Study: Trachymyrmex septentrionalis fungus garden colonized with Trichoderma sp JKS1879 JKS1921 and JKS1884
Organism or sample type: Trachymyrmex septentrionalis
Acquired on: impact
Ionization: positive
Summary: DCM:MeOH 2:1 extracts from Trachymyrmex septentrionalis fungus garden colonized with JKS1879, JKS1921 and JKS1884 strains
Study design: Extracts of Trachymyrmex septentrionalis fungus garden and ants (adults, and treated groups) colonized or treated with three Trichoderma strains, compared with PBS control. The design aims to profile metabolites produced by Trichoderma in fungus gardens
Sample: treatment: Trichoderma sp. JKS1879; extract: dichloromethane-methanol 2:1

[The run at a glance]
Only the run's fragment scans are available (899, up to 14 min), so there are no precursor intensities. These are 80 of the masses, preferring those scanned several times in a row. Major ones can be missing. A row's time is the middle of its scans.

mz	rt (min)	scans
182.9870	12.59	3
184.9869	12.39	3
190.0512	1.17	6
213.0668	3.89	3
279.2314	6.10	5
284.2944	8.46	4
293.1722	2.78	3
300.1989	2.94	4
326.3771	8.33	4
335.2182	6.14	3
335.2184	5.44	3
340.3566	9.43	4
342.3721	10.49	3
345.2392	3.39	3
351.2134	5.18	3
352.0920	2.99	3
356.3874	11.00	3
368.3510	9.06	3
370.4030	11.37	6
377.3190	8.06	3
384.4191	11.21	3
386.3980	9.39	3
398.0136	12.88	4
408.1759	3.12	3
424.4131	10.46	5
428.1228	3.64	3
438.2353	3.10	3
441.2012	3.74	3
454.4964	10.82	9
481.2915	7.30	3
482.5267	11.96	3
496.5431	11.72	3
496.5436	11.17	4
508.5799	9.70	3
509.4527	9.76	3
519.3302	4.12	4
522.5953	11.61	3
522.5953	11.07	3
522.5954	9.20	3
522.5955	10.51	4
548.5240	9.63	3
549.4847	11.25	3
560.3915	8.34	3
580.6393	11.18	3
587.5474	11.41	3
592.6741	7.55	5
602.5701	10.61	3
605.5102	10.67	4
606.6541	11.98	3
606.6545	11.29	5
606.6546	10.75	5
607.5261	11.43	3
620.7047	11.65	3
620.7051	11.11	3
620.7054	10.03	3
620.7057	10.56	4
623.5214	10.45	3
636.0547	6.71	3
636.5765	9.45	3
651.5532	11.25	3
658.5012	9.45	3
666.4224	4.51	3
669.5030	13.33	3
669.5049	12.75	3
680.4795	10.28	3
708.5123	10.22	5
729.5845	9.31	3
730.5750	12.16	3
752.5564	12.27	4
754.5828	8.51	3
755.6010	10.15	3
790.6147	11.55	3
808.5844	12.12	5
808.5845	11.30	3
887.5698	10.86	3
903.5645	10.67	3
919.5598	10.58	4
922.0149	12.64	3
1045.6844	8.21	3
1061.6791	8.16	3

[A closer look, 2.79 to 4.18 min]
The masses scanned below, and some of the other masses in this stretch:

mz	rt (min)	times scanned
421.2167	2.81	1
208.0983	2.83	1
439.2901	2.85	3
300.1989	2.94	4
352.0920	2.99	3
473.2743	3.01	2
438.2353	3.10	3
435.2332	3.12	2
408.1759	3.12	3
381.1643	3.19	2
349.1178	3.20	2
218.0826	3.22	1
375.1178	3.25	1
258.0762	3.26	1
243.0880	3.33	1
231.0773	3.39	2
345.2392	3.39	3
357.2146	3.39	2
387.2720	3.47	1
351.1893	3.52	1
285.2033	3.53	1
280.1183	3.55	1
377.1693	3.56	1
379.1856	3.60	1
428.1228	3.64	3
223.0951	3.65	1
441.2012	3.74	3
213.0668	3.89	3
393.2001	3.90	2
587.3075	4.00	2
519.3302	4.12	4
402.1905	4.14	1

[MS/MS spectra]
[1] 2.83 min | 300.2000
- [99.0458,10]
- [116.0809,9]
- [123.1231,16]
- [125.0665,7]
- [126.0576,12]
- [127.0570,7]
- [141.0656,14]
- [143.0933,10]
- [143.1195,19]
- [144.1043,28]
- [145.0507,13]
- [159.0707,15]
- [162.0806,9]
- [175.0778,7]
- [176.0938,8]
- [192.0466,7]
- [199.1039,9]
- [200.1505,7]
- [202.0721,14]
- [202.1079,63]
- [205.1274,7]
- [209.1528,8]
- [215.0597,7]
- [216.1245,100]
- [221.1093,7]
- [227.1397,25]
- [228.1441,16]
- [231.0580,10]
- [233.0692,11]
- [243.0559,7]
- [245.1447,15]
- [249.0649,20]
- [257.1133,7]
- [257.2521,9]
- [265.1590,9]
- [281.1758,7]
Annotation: Small ions: 143.1195 C7H15N2O+, 99.0458 C5H7O2+. Formula: undetermined. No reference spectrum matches.

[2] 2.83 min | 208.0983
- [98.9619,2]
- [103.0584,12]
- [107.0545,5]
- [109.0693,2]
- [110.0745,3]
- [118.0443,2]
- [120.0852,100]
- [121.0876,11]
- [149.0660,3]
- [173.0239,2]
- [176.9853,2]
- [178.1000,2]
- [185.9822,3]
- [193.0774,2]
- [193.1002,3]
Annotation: Ranked ion formulas (unconfirmed): C8H18NO3S+ 0.29. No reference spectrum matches.

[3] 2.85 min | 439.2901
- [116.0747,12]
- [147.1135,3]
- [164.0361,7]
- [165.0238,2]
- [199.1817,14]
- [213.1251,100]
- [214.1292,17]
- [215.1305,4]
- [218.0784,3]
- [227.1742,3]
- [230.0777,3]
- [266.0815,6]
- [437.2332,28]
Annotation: [M+H]+ of C22H38N4O5; a weak lead is CCC(C)C(N)C(=O)NC(CC(C)C)C(=O)N1CCCC1C(=O)N1CCCC1C(=O)O or something close to it. Likely class: Polypeptides.
Peak assignments:
213.1251 C10H17N2O3+
199.1817 C11H23N2O+
164.0361 C8H6NO3+
Possible structures for C22H38N4O5 [M+H]+ (probability):
CCC(C)C(N)C(=O)NC(CC(C)C)C(=O)N1CCCC1C(=O)N1CCCC1C(=O)O, p=0.15
CCC(C)C(NC(=O)C(N)CC(C)C)C(=O)N1CCCC1C(=O)N1CCCC1C(=O)O (in silico), p=0.06
CC(C)CC(N)C(=O)NC(CC(C)C)C(=O)N1CCCC1C(=O)N1CCCC1C(=O)O (in silico), p=0.05
CCC(C)C(N)C(=O)NC(C(=O)N1CCCC1C(=O)N1CCCC1C(=O)O)C(C)CC (in silico), p=0.04
not listed, p=0.70

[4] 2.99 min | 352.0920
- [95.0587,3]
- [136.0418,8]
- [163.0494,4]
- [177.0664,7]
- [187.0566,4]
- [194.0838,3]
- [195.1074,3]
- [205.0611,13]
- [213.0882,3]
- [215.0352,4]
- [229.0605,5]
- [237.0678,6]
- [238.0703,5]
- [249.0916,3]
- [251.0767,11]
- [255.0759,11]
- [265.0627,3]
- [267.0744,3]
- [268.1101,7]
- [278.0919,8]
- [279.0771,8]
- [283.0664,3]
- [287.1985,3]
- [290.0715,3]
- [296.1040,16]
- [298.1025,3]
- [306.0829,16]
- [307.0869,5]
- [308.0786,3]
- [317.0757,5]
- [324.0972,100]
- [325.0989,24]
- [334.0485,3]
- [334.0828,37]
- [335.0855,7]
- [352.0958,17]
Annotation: C18H14N3O5+; most likely C18H13N3O5 as [M+H]+. No structure assigned.
Peak assignments:
352.0958 precursor
334.0828 C18H12N3O4+
324.0972 C17H14N3O4+
296.1040 C16H14N3O3+
279.0771 C16H11N2O3+
268.1101 C15H14N3O2+
255.0759 C14H11N2O3+
237.0678 C14H9N2O2+
229.0605 C12H9N2O3+
205.0611 C10H9N2O3+
177.0664 C9H9N2O2+

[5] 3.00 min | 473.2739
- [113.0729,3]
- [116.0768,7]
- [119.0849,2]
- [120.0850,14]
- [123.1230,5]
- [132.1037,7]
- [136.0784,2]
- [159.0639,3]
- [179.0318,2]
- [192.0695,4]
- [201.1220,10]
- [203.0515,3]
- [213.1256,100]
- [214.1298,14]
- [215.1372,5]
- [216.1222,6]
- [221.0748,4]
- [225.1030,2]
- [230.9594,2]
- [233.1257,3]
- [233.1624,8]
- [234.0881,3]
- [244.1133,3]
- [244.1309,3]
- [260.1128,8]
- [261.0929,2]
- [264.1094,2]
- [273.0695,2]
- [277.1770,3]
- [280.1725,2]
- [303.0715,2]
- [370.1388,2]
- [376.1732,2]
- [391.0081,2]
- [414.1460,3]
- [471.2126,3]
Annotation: C25H37N4O5+; most likely C25H36N4O5 as [M+H]+. No structure assigned. Likely class: Polypeptides.
Peak assignments:
233.1624 C9H21N4O3+
213.1256 C10H17N2O3+
132.1037 C6H14NO2+
Possible structures for C25H36N4O5 [M+H]+ (probability):
Ile-Phe-Pro-Pro, CCC(C)C(N)C(=O)NC(Cc1ccccc1)C(=O)N1CCCC1C(=O)N1CCCC1C(=O)O, p=0.11
CCC(C)C(NC(=O)C(N)Cc1ccccc1)C(=O)N1CCCC1C(=O)N1CCCC1C(=O)O (in silico), p=0.11
CC(C)CC(NC(=O)C(N)Cc1ccccc1)C(=O)N1CCCC1C(=O)N1CCCC1C(=O)O (in silico), p=0.09
not listed, p=0.69

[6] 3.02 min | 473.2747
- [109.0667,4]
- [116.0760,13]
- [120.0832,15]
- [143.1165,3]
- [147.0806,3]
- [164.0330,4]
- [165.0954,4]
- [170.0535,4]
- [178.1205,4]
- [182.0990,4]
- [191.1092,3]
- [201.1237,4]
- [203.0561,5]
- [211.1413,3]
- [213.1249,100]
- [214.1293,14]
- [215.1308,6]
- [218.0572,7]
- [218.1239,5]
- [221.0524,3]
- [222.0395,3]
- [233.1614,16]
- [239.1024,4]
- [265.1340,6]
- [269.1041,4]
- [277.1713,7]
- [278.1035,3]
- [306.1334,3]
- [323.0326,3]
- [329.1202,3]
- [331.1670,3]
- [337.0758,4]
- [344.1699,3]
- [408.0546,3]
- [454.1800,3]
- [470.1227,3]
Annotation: Ion formula probably C25H37N4O5+.
Peak assignments:
277.1713 C19H21N2+
269.1041 C14H13N4O2+
265.1340 C17H17N2O+
233.1614 C9H21N4O3+
218.0572 C10H8N3O3+
213.1249 C10H17N2O3+
203.0561 C9H7N4O2+
201.1237 C9H17N2O3+
Possible structures for C25H36N4O5 [M+H]+ (probability):
Ile-Phe-Pro-Pro, CCC(C)C(N)C(=O)NC(Cc1ccccc1)C(=O)N1CCCC1C(=O)N1CCCC1C(=O)O, p=0.19
CC(C)CC(NC(=O)C(N)Cc1ccccc1)C(=O)N1CCCC1C(=O)N1CCCC1C(=O)O (in silico), p=0.03
CCC(C)C(NC(=O)C(N)Cc1ccccc1)C(=O)N1CCCC1C(=O)N1CCCC1C(=O)O (in silico), p=0.03
not listed, p=0.75

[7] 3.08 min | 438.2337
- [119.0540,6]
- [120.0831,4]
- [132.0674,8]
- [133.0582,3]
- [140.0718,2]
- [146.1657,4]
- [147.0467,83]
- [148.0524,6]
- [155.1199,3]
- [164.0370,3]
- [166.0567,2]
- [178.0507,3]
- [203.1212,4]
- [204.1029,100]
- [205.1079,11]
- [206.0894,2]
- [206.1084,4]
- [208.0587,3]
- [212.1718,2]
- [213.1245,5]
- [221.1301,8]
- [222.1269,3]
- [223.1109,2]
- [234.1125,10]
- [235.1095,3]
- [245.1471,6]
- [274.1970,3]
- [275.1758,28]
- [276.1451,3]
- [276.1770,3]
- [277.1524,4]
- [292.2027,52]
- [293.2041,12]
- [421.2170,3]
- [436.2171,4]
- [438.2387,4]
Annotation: Likely Dicoumaroyl Spermidine, O=C(C=Cc1ccc(O)cc1)NCCCCNCCCNC(=O)C=Cc1ccc(O)cc1 (C25H31N3O4, [M+H]+). Likely class: Benzene and substituted derivatives.
Peak assignments:
438.2387 precursor
292.2027 C16H26N3O2+
275.1758 C16H23N2O2+
234.1125 C13H16NO3+
221.1301 C12H17N2O2+
213.1245 C10H17N2O3+
204.1029 C12H14NO2+
132.0674 C5H10NO3+
Possible structures for C25H31N3O4 [M+H]+ (probability):
Dicoumaroyl Spermidine, O=C(C=Cc1ccc(O)cc1)NCCCCNCCCNC(=O)C=Cc1ccc(O)cc1, p=0.71
O=C1CC(c2ccc(O)cc2)NCCCN(C(=O)C=Cc2ccc(O)cc2)CCCCN1, p=0.07
not listed, p=0.22

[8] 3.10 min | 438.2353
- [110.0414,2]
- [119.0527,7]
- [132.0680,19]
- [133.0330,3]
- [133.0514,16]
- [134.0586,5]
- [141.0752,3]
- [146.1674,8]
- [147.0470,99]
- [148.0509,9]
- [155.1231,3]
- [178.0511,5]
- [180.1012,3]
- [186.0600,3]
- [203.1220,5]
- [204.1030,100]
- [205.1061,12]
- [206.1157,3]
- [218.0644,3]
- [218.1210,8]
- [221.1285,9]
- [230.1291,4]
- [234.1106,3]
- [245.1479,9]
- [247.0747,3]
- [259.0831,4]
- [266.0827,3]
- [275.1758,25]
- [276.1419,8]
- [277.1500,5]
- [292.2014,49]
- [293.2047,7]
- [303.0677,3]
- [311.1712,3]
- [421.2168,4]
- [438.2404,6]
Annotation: Likely Dicoumaroyl Spermidine, O=C(C=Cc1ccc(O)cc1)NCCCCNCCCNC(=O)C=Cc1ccc(O)cc1 (C25H31N3O4, [M+H]+).
Peak assignments:
438.2404 precursor
421.2168 C25H29N2O4+
292.2014 C16H26N3O2+
276.1419 C19H18NO+
275.1758 C16H23N2O2+
221.1285 C12H17N2O2+
204.1030 C12H14NO2+
178.0511 C9H8NO3+
133.0514 C5H9O4+
132.0680 C8H8N2+•
Possible structures for C25H31N3O4 [M+H]+ (probability):
Dicoumaroyl Spermidine, O=C(C=Cc1ccc(O)cc1)NCCCCNCCCNC(=O)C=Cc1ccc(O)cc1, p=0.75
O=C1CC(c2ccc(O)cc2)NCCCN(C(=O)C=Cc2ccc(O)cc2)CCCCN1, p=0.07
not listed, p=0.18

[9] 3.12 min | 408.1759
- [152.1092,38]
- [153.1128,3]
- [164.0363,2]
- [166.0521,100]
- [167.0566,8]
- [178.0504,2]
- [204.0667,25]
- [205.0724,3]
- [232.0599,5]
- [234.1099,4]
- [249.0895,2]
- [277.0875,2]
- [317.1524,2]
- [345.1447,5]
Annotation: Ion formula probably C19H26N3O7+.
Peak assignments:
345.1447 C18H21N2O5+
204.0667 C11H10NO3+
166.0521 C8H8NO3+

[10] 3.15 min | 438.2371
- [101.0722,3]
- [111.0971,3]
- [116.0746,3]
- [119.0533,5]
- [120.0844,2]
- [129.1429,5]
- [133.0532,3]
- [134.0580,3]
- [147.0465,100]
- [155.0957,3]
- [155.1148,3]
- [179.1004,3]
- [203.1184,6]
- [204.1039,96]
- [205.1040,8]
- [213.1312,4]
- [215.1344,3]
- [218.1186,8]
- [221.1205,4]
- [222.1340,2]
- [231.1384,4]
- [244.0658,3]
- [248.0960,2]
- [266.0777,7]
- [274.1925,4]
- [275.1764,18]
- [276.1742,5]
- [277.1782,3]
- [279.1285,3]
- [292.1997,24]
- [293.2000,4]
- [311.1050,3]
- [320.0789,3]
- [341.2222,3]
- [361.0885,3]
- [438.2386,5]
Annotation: Likely Dicoumaroyl Spermidine, O=C(C=Cc1ccc(O)cc1)NCCCCNCCCNC(=O)C=Cc1ccc(O)cc1 (C25H31N3O4, [M+H]+).

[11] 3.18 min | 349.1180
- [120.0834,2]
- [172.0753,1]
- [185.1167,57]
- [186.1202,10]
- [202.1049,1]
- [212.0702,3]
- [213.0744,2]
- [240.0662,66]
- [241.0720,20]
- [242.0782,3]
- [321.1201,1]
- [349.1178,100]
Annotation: Ion formula C20H17N2O4+; adduct and structure open. A better scan would help confirm this.

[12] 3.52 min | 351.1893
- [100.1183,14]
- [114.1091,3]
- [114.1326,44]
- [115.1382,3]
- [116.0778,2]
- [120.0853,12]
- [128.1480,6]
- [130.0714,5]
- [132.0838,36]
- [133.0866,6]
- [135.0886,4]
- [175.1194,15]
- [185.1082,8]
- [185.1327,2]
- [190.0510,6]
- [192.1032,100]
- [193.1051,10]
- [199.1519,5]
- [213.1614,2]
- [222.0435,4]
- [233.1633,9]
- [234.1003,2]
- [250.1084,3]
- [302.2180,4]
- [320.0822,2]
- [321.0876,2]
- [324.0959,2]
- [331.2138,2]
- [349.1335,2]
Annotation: Ion formula probably C18H27N2O5+. A better scan would help confirm this.

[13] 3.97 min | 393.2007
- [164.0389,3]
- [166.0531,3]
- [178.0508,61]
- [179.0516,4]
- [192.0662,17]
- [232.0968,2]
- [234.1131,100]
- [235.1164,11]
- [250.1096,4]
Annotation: Ion formula probably C20H29N2O6+.
Peak assignments:
234.1131 C13H16NO3+
192.0662 C10H10NO3+
178.0508 C9H8NO3+

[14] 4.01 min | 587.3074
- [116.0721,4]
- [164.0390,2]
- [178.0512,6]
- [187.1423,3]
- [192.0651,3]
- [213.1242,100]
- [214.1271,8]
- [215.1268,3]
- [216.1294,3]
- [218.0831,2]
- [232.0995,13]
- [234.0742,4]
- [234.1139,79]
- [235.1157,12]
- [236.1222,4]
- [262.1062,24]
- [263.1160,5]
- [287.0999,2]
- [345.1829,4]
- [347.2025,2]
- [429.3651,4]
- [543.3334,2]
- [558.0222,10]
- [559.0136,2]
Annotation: C30H43N4O8+; most likely C30H42N4O8 as [M+H]+. No structure assigned. Another ion of the same compound would help confirm this.
Peak assignments:
234.1139 C13H16NO3+
234.0742 C7H12N3O6+
232.0995 C13H14NO3+
213.1242 C10H17N2O3+
178.0512 C9H8NO3+
116.0721 C5H10NO2+

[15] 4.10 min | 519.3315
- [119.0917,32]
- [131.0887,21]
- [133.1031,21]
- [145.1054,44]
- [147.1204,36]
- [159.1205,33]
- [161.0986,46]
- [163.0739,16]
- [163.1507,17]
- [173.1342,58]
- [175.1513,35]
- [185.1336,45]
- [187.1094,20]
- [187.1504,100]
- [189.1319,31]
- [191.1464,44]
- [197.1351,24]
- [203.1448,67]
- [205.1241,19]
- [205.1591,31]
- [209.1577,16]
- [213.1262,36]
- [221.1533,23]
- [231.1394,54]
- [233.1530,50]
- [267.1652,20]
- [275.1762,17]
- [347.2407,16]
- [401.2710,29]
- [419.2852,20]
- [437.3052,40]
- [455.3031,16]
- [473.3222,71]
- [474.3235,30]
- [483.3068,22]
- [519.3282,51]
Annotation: Small ions: 173.1342 C13H17+, 133.1031 C10H13+. Formula: undetermined. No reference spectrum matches.

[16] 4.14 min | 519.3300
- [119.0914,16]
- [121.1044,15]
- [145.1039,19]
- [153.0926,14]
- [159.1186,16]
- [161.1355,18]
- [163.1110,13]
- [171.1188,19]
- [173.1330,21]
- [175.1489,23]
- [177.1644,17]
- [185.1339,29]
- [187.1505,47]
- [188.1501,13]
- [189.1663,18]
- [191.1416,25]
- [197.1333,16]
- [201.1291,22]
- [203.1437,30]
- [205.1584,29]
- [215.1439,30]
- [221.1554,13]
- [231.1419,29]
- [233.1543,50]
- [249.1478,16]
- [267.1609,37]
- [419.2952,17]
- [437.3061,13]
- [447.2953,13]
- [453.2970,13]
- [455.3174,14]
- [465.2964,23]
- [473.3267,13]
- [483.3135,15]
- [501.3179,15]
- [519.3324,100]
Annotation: [M+H]+ of C30H46O7; a weak lead is CC1(C)CCC2(C(=O)O)CCC3(C)C(=CC(=O)C4C5(C)CC(O)C(O)C(C)(CO)C5CCC43C)C2C1O or something close to it.
Peak assignments:
519.3324 precursor
483.3135 C30H43O5+
473.3267 C29H45O5+
455.3174 C29H43O4+
447.2953 C30H39O3+
437.3061 C29H41O3+
419.2952 C29H39O2+
267.1609 C15H23O4+
233.1543 C15H21O2+
221.1554 C14H21O2+
215.1439 C15H19O+
205.1584 C14H21O+
203.1437 C14H19O+
201.1291 C14H17O+
197.1333 C15H17+
189.1663 C14H21+
187.1505 C14H19+
185.1339 C14H17+
177.1644 C13H21+
175.1489 C13H19+
173.1330 C13H17+
171.1188 C13H15+
159.1186 C12H15+
153.0926 C9H13O2+
Possible structures for C30H46O7 [M+H]+ (probability):
CC1(C)CCC2(C(=O)O)CCC3(C)C(=CC(=O)C4C5(C)CC(O)C(O)C(C)(CO)C5CCC43C)C2C1O, p=0.14
not listed, p=0.86

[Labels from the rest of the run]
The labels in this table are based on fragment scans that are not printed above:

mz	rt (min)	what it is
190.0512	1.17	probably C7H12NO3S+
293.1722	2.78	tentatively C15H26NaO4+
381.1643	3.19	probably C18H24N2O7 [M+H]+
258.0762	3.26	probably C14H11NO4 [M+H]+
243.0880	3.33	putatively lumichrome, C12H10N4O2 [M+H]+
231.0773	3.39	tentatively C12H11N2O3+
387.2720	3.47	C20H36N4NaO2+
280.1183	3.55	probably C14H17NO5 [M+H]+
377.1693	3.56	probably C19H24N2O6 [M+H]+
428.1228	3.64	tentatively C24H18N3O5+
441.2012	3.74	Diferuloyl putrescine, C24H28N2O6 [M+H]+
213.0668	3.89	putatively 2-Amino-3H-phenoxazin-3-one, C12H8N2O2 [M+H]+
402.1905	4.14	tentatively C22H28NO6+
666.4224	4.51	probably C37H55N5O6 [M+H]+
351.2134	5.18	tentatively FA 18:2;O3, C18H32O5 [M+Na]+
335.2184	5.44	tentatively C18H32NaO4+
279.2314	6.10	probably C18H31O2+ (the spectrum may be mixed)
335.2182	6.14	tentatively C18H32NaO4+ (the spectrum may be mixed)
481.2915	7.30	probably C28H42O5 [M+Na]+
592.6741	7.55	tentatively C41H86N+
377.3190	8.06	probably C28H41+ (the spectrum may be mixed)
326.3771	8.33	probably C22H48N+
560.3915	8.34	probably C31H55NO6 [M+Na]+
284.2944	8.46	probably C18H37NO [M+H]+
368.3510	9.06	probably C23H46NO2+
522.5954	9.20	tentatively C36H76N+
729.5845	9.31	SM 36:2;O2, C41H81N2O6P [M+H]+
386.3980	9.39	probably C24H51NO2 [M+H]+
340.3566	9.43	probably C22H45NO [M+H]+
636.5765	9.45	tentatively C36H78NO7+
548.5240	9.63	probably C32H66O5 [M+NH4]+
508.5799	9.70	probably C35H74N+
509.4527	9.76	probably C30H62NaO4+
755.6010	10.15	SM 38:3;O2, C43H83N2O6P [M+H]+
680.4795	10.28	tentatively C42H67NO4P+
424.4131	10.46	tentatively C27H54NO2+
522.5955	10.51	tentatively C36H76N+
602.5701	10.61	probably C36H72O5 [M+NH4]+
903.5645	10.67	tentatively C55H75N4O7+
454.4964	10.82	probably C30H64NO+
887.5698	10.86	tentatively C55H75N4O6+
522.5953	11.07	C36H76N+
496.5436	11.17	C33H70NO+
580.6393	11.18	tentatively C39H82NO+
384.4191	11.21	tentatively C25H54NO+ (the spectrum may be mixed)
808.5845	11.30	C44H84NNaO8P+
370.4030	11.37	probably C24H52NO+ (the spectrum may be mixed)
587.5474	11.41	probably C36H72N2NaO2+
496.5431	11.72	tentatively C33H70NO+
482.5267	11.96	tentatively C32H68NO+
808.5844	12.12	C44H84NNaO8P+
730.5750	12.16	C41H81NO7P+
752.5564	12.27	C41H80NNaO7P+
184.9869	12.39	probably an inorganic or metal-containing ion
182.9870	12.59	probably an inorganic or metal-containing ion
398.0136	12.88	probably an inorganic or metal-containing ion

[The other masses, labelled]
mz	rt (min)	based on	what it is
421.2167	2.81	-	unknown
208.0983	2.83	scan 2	unknown
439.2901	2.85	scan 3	tentatively CCC(C)C(N)C(=O)NC(CC(C)C)C(=O)N1CCCC1C(=O)N1CCCC1C(=O)O or an isomer, C22H38N4O5 [M+H]+
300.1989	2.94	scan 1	unknown
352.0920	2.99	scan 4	probably C18H13N3O5 [M+H]+
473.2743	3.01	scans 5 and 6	probably C25H36N4O5 [M+H]+
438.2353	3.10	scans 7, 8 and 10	likely Dicoumaroyl Spermidine, C25H31N3O4 [M+H]+
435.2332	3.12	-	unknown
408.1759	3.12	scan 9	tentatively C19H26N3O7+
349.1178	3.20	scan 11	probably C20H17N2O4+
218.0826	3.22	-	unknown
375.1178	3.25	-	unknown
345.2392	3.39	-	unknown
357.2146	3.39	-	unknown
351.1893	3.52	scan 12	tentatively C18H27N2O5+
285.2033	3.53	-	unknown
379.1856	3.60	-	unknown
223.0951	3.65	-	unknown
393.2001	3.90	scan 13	tentatively C20H29N2O6+
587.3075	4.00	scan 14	probably C30H42N4O8 [M+H]+
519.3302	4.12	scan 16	tentatively CC1(C)CCC2(C(=O)O)CCC3(C)C(=CC(=O)C4C5(C)CC(O)C(O)C(C)(CO)C5CCC43C)C2C1O or an isomer, C30H46O7 [M+H]+
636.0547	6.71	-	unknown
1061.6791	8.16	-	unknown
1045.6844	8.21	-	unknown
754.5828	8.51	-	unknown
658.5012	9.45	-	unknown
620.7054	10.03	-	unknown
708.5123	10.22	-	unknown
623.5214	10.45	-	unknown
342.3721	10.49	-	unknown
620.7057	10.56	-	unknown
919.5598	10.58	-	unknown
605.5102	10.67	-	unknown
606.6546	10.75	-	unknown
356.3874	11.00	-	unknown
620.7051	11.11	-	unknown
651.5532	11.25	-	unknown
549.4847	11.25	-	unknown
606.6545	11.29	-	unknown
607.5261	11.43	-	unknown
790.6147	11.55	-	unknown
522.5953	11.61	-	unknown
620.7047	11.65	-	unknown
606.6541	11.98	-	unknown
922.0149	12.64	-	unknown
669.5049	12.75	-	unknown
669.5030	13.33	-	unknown